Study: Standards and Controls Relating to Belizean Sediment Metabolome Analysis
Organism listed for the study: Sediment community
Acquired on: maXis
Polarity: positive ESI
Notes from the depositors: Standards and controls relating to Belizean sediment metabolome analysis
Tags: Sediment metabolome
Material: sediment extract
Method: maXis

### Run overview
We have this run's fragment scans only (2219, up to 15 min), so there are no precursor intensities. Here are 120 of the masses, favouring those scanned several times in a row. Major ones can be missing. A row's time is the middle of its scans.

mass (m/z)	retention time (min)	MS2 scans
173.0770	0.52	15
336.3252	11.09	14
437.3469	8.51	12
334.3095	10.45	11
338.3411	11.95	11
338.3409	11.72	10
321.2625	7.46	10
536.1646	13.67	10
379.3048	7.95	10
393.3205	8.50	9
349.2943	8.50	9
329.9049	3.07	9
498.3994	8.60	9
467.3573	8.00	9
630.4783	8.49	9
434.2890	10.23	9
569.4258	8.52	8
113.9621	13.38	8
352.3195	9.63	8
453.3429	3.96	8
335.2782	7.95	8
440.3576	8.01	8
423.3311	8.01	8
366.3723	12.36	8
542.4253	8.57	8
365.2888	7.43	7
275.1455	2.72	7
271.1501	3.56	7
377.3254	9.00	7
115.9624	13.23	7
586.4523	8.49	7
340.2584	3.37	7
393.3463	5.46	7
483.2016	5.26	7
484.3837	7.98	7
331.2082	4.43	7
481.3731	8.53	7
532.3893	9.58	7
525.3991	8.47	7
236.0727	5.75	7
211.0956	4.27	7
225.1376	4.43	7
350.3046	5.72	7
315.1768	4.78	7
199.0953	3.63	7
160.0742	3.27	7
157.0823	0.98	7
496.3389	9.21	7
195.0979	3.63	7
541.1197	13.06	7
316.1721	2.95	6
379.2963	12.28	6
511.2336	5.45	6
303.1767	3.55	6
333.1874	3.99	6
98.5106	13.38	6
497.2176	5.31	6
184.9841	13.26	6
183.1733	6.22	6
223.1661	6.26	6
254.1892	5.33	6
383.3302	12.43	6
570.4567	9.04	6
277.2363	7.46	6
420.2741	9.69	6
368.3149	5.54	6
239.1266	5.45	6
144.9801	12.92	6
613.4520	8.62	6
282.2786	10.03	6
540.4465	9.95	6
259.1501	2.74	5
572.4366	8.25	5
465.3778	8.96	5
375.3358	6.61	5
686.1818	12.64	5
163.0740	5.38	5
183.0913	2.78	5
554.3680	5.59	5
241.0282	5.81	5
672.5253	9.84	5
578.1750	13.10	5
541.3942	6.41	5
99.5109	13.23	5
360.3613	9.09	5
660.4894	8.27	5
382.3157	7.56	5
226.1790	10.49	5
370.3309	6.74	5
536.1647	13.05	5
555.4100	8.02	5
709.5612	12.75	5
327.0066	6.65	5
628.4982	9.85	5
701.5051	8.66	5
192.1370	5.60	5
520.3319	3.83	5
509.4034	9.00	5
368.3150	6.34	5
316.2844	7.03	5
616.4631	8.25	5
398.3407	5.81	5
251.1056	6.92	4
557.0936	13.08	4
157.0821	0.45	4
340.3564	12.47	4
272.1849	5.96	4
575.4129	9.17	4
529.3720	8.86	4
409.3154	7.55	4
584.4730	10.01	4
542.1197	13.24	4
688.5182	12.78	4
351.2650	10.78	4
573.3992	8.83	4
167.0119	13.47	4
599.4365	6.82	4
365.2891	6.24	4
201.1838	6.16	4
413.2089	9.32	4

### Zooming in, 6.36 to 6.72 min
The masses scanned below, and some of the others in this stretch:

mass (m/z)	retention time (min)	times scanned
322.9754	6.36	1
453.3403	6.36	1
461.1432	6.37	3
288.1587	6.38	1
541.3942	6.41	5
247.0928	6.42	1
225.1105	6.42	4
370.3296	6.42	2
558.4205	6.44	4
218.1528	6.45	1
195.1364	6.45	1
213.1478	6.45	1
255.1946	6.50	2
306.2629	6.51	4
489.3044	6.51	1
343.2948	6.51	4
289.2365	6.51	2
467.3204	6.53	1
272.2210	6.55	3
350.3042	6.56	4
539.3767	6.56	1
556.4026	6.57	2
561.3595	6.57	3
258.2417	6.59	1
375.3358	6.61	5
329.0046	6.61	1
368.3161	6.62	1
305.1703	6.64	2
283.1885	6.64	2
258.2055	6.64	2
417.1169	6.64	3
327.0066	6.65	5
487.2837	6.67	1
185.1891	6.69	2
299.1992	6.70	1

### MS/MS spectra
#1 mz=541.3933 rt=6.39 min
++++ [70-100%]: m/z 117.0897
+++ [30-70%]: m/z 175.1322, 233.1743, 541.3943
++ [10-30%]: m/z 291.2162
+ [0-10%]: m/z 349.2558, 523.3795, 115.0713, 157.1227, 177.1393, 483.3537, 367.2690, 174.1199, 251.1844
[M+H]+ of C27H56O10, probably PPG (9), CC(O)COC(C)COC(C)COC(C)COC(C)COC(C)COC(C)COC(C)COC(C)CO. (p = 0.79).
Peaks:
  541.3943 = C27H57O10+ (precursor)
  523.3795 = C27H55O9+ loss of H2O
  349.2558 = C18H37O6+
  251.1844 = C12H27O5+
  175.1322 = C9H19O3+
  117.0897 = C6H13O2+
Ranked candidates for C27H56O10 [M+H]+:
  PPG (9), CC(O)COC(C)COC(C)COC(C)COC(C)COC(C)COC(C)COC(C)COC(C)CO (79%)
  something else (21%)

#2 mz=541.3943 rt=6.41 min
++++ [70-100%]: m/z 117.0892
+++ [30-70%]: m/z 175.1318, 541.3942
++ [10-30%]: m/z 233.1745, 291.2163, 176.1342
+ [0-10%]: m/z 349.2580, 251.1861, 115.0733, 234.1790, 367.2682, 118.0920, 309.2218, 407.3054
[M+H]+ of C27H56O10, probably PPG (9), CC(O)COC(C)COC(C)COC(C)COC(C)COC(C)COC(C)COC(C)COC(C)CO. A better scan would help confirm this. (p = 0.79).
Peaks:
  541.3942 = C27H57O10+ (precursor)
  175.1318 = C9H19O3+
  117.0892 = C6H13O2+
Ranked candidates for C27H56O10 [M+H]+:
  PPG (9), CC(O)COC(C)COC(C)COC(C)COC(C)COC(C)COC(C)COC(C)COC(C)CO (79%)
  something else (21%)

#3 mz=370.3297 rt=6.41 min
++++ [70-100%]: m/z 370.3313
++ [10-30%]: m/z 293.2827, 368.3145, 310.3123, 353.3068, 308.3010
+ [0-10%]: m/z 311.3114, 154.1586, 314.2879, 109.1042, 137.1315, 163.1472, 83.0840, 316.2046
Fragments with one fitting formula: 163.1472 C12H19+, 154.1586 C10H20N+, 137.1315 C10H17+. No confident formula. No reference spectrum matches.

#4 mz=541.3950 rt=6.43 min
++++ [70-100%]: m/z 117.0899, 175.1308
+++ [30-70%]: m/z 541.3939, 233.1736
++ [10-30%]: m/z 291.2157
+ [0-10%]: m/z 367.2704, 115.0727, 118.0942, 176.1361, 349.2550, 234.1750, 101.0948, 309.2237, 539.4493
[M+H]+ of C27H56O10, probably PPG (9), CC(O)COC(C)COC(C)COC(C)COC(C)COC(C)COC(C)COC(C)COC(C)CO. (p = 0.82).
Peaks:
  541.3939 = C27H57O10+ (precursor)
  349.2550 = C18H37O6+
  291.2157 = C15H31O5+
  233.1736 = C12H25O4+
  175.1308 = C9H19O3+
  117.0899 = C6H13O2+
  101.0948 = C6H13O+
Ranked candidates for C27H56O10 [M+H]+:
  PPG (9), CC(O)COC(C)COC(C)COC(C)COC(C)COC(C)COC(C)COC(C)COC(C)CO (82%)
  something else (18%)

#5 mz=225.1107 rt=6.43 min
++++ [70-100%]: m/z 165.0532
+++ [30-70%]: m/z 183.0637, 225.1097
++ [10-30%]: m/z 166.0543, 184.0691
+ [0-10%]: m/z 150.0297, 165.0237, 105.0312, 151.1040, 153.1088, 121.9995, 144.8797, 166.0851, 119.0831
Precursor loses C3H6 to 183.0637. Candidate ion formulas, none certain: C12H17O4+, score 0.28. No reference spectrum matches.

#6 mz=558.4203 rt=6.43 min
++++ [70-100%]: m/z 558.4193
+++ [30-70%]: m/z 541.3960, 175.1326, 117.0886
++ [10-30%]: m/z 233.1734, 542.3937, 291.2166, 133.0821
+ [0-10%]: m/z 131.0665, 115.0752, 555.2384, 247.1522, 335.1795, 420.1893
Comes out with scan 1, and the two masses fit one molecule, C27H56O10, as [M+H]+ there and [M+NH4]+ here. The ion is then C27H60NO10+.

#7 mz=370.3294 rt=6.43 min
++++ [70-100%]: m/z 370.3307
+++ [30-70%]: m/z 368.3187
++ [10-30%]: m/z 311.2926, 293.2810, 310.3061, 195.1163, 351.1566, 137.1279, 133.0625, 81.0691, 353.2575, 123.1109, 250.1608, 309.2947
Best ion formula, uncertain: C22H44NO3+. A better scan would help confirm this.

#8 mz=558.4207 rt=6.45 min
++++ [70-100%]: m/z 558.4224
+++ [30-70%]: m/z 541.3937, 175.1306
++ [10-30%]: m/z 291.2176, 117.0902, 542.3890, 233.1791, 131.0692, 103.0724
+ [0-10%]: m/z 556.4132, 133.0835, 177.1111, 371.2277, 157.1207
Comes out with scan 1, and the two masses fit one molecule, C27H56O10, as [M+H]+ there and [M+NH4]+ here. From this scan alone: Fragments with one fitting formula: 131.0692 C6H11O3+, 117.0902 C6H13O2+. No confident formula. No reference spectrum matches.

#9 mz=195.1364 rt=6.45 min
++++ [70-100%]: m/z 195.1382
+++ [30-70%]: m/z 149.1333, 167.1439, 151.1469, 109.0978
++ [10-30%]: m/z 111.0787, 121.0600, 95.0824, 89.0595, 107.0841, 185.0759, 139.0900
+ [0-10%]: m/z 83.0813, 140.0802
Precursor loses CO2 to 151.1469. Fragments with one fitting formula: 151.1469 C11H19+, 140.0802 C6H10N3O+, 107.0841 C8H11+, 89.0595 C4H9O2+. No confident formula. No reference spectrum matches.

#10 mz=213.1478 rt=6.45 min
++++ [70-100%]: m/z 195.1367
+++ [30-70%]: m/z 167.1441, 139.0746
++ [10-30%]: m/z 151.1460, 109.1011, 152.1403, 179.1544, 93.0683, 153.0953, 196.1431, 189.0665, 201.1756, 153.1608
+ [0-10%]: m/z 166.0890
Ion formula C12H21O3+; adduct and structure open. (p = 0.99).
Peaks:
  195.1367 = C12H19O2+ loss of H2O
  139.0746 = C8H11O2+ loss of C4H10O
  109.1011 = C8H13+
  93.0683 = C7H9+

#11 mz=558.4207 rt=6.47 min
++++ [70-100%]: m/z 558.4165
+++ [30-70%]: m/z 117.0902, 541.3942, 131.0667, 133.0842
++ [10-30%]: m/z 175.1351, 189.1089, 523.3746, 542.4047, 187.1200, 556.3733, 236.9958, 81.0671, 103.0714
Elutes with scan 1, and the two masses fit one molecule, C27H56O10, as [M+H]+ there and [M+NH4]+ here. So this ion is probably C27H60NO10+.

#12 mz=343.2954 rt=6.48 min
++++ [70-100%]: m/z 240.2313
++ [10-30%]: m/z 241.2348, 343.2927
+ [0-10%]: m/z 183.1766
Ion formula C19H39N2O3+; adduct and structure open. (p = 1.00). Likely class: Carboxylic acids and derivatives.
Peaks:
  343.2927 = C19H39N2O3+ (precursor)
  240.2313 = C15H30NO+

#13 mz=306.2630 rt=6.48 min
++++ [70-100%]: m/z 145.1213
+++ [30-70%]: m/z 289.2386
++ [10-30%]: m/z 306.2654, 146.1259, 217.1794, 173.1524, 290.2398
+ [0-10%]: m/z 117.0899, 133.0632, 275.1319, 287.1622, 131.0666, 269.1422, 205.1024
Best ion formula, uncertain: C16H36NO4+. (p = 0.82).
Peaks:
  173.1524 = C10H21O2+
  145.1213 = C8H17O2+
  117.0899 = C6H13O2+

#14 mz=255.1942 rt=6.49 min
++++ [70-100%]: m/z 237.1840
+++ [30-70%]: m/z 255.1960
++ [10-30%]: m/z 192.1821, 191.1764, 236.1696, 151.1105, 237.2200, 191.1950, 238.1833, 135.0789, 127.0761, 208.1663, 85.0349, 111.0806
Best ion formula, uncertain: C15H27O3+.

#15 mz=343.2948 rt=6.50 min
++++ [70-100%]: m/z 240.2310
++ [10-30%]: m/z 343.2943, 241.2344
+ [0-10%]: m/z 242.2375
Ion formula C19H39N2O3+; adduct and structure open. (p = 1.00).
Peaks:
  343.2943 = C19H39N2O3+ (precursor)
  240.2310 = C15H30NO+

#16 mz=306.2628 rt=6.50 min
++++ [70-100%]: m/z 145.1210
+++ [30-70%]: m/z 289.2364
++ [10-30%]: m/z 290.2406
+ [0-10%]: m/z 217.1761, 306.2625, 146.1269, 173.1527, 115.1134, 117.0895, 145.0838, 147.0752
Best ion formula, uncertain: C16H36NO4+. A better scan would help confirm this. (p = 0.89).
Peaks:
  306.2625 = C16H36NO4+ (precursor)
  289.2364 = C16H33O4+ loss of NH3
  173.1527 = C10H21O2+
  145.1210 = C8H17O2+

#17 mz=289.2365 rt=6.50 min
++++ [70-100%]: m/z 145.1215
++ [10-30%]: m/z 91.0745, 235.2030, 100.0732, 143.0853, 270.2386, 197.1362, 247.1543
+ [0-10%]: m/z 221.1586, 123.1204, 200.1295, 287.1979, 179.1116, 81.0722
Ion formula C16H33O4+; adduct and structure open. (p = 0.94).
Peaks:
  235.2030 = C16H27O+ loss of 3 H2O
  145.1215 = C8H17O2+
  91.0745 = C4H11O2+

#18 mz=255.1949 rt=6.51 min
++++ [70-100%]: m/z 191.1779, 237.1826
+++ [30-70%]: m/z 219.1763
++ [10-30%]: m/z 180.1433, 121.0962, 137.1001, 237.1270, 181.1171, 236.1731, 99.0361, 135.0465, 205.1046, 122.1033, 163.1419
Ion formula C15H27O3+; adduct and structure open. Much of the strong signal is not assigned to this ion.

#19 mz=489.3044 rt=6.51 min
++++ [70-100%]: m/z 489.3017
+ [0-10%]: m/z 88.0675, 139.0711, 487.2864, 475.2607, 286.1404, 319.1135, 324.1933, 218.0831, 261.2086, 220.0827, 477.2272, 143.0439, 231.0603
Best ion formula, uncertain: C23H46NaO9+. Another ion of the same compound would help confirm this.

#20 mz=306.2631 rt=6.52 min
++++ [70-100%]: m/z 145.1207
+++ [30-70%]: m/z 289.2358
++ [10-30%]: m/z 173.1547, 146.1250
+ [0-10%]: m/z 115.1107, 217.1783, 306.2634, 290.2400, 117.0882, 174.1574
Best ion formula, uncertain: C16H36NO4+. (p = 0.78).
Peaks:
  306.2634 = C16H36NO4+ (precursor)
  289.2358 = C16H33O4+ loss of NH3
  217.1783 = C12H25O3+ loss of C4H11NO
  145.1207 = C8H17O2+
  115.1107 = C7H15O+

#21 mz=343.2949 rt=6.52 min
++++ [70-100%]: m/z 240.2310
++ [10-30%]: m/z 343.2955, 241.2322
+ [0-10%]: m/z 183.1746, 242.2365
Ion formula C19H39N2O3+; adduct and structure open. (p = 0.92). Likely class: Carboxylic acids and derivatives. A better scan would help confirm this.
Peaks:
  343.2955 = C19H39N2O3+ (precursor)
  240.2310 = C15H30NO+

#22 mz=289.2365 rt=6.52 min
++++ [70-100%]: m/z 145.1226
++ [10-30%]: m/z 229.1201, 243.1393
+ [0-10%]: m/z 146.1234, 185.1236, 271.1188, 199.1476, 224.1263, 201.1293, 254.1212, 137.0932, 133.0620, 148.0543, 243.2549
Ion formula C16H33O4+; adduct and structure open. A better scan would help confirm this.

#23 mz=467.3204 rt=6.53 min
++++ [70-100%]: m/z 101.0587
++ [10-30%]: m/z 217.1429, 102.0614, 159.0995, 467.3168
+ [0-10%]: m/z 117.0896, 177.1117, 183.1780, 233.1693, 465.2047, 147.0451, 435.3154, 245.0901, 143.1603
Best ion formula, uncertain: C23H47O9+. (p = 0.90).
Peaks:
  467.3168 = C23H47O9+ (precursor)
  217.1429 = C11H21O4+
  177.1117 = C8H17O4+
  159.0995 = C8H15O3+
  117.0896 = C6H13O2+
  101.0587 = C5H9O2+

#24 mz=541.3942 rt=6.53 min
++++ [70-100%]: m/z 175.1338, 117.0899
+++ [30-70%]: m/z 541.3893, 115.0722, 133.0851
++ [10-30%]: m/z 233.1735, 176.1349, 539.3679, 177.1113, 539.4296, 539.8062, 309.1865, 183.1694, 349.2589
Ion formula C27H57O10+; adduct and structure open.

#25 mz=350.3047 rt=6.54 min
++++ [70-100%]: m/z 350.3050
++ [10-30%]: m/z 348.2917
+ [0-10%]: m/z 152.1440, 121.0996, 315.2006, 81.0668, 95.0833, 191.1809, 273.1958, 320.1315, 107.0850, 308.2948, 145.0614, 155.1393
Fragments with one fitting formula: 107.0850 C8H11+. No confident formula. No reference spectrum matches.

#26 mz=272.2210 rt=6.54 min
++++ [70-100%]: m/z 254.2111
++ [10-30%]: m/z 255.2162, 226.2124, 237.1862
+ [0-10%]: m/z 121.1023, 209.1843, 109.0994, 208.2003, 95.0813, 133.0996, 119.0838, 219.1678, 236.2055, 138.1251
Ion formula C15H30NO3+; adduct and structure open.

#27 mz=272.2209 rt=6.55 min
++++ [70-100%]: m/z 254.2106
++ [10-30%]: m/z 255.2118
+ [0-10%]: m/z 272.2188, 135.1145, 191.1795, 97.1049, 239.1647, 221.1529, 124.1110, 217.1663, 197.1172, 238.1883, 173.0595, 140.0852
Ion formula C15H30NO3+; adduct and structure open. (p = 0.98).
Peaks:
  272.2188 = C15H30NO3+ (precursor)
  254.2106 = C15H28NO2+ loss of H2O
  124.1110 = C8H14N+

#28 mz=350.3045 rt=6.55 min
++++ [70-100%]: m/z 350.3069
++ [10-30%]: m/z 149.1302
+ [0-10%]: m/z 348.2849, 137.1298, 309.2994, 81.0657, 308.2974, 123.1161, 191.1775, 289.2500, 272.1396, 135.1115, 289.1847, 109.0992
Fragments with one fitting formula: 135.1115 C5H15N2O2+, 123.1161 C9H15+. No confident formula. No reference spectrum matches.

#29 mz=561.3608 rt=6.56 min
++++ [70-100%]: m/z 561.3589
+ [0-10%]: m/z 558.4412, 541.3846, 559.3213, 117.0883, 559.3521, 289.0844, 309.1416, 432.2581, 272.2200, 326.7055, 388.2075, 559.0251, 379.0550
Best ion formula, uncertain: C27H54NaO10+. Another ion of the same compound would help confirm this.

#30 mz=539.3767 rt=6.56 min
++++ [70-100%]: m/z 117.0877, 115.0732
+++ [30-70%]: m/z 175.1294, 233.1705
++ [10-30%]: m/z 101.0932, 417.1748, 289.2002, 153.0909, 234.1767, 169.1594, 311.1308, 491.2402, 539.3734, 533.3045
Best ion formula, uncertain: C27H55O10+. Much of the strong signal is not assigned to this ion.

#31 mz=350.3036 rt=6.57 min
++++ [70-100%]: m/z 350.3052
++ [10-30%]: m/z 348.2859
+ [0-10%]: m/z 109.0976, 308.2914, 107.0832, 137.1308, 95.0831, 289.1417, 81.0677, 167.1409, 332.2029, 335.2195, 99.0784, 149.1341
Precursor loses C2H2O to 308.2914. Fragments with one fitting formula: 137.1308 C10H17+. No confident formula. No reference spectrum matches.

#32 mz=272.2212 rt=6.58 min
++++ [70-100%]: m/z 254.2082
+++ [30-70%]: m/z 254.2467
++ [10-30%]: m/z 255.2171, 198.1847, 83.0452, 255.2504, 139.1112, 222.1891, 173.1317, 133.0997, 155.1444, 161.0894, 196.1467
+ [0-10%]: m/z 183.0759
Ion formula C15H30NO3+; adduct and structure open.

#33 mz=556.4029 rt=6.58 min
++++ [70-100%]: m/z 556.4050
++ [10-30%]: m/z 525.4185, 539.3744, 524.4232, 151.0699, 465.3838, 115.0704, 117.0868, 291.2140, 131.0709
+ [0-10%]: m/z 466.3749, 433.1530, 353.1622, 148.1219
Precursor loses NH3 to 539.3744. No confident formula. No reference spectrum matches.

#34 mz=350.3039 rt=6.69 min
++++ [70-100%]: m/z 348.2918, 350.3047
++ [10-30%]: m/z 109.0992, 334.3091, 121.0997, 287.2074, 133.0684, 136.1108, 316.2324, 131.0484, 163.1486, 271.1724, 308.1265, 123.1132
Best ion formula, uncertain: C22H40NO2+.

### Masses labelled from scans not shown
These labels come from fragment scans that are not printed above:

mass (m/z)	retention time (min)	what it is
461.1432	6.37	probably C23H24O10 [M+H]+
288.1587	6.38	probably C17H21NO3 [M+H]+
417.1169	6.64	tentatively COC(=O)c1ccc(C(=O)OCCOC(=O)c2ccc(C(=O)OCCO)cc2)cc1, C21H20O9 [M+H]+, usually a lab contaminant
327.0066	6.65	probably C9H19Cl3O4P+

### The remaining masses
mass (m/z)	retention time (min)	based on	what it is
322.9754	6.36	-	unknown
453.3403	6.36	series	probably a PEG-type polymer or detergent, in a series 44.026 Da apart in neutral mass
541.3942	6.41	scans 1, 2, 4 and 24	likely PPG (9), C27H56O10 [M+H]+, usually a lab contaminant
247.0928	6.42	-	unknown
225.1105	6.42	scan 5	unknown
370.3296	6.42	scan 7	tentatively C22H44NO3+
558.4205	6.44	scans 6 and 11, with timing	probably [M+NH4]+ of the molecule that gives 541.3942 (likely PPG (9)), usually a lab contaminant
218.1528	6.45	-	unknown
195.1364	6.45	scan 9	unknown
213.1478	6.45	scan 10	C12H21O3+
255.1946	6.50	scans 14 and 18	tentatively C15H27O3+
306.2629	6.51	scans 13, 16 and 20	tentatively C16H36NO4+
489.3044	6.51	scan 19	tentatively C23H46NaO9+
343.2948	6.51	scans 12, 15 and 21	C19H39N2O3+
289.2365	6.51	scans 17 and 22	C16H33O4+
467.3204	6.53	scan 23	tentatively C23H47O9+
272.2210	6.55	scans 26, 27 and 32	probably C15H30NO3+
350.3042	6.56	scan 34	tentatively C22H40NO2+
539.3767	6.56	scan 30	tentatively C27H55O10+ (the spectrum may be mixed)
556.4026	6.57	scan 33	unknown
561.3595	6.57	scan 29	tentatively C27H54NaO10+
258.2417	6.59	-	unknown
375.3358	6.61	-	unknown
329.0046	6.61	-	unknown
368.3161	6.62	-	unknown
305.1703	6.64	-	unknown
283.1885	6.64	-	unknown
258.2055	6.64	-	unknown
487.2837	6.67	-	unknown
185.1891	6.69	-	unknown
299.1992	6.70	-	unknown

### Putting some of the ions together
- At 6.41 min, 2 masses probably come from one molecule, likely PPG (9) (C27H56O10), usually a lab contaminant: 541.3942 [M+H]+ and 558.4205 [M+NH4]+.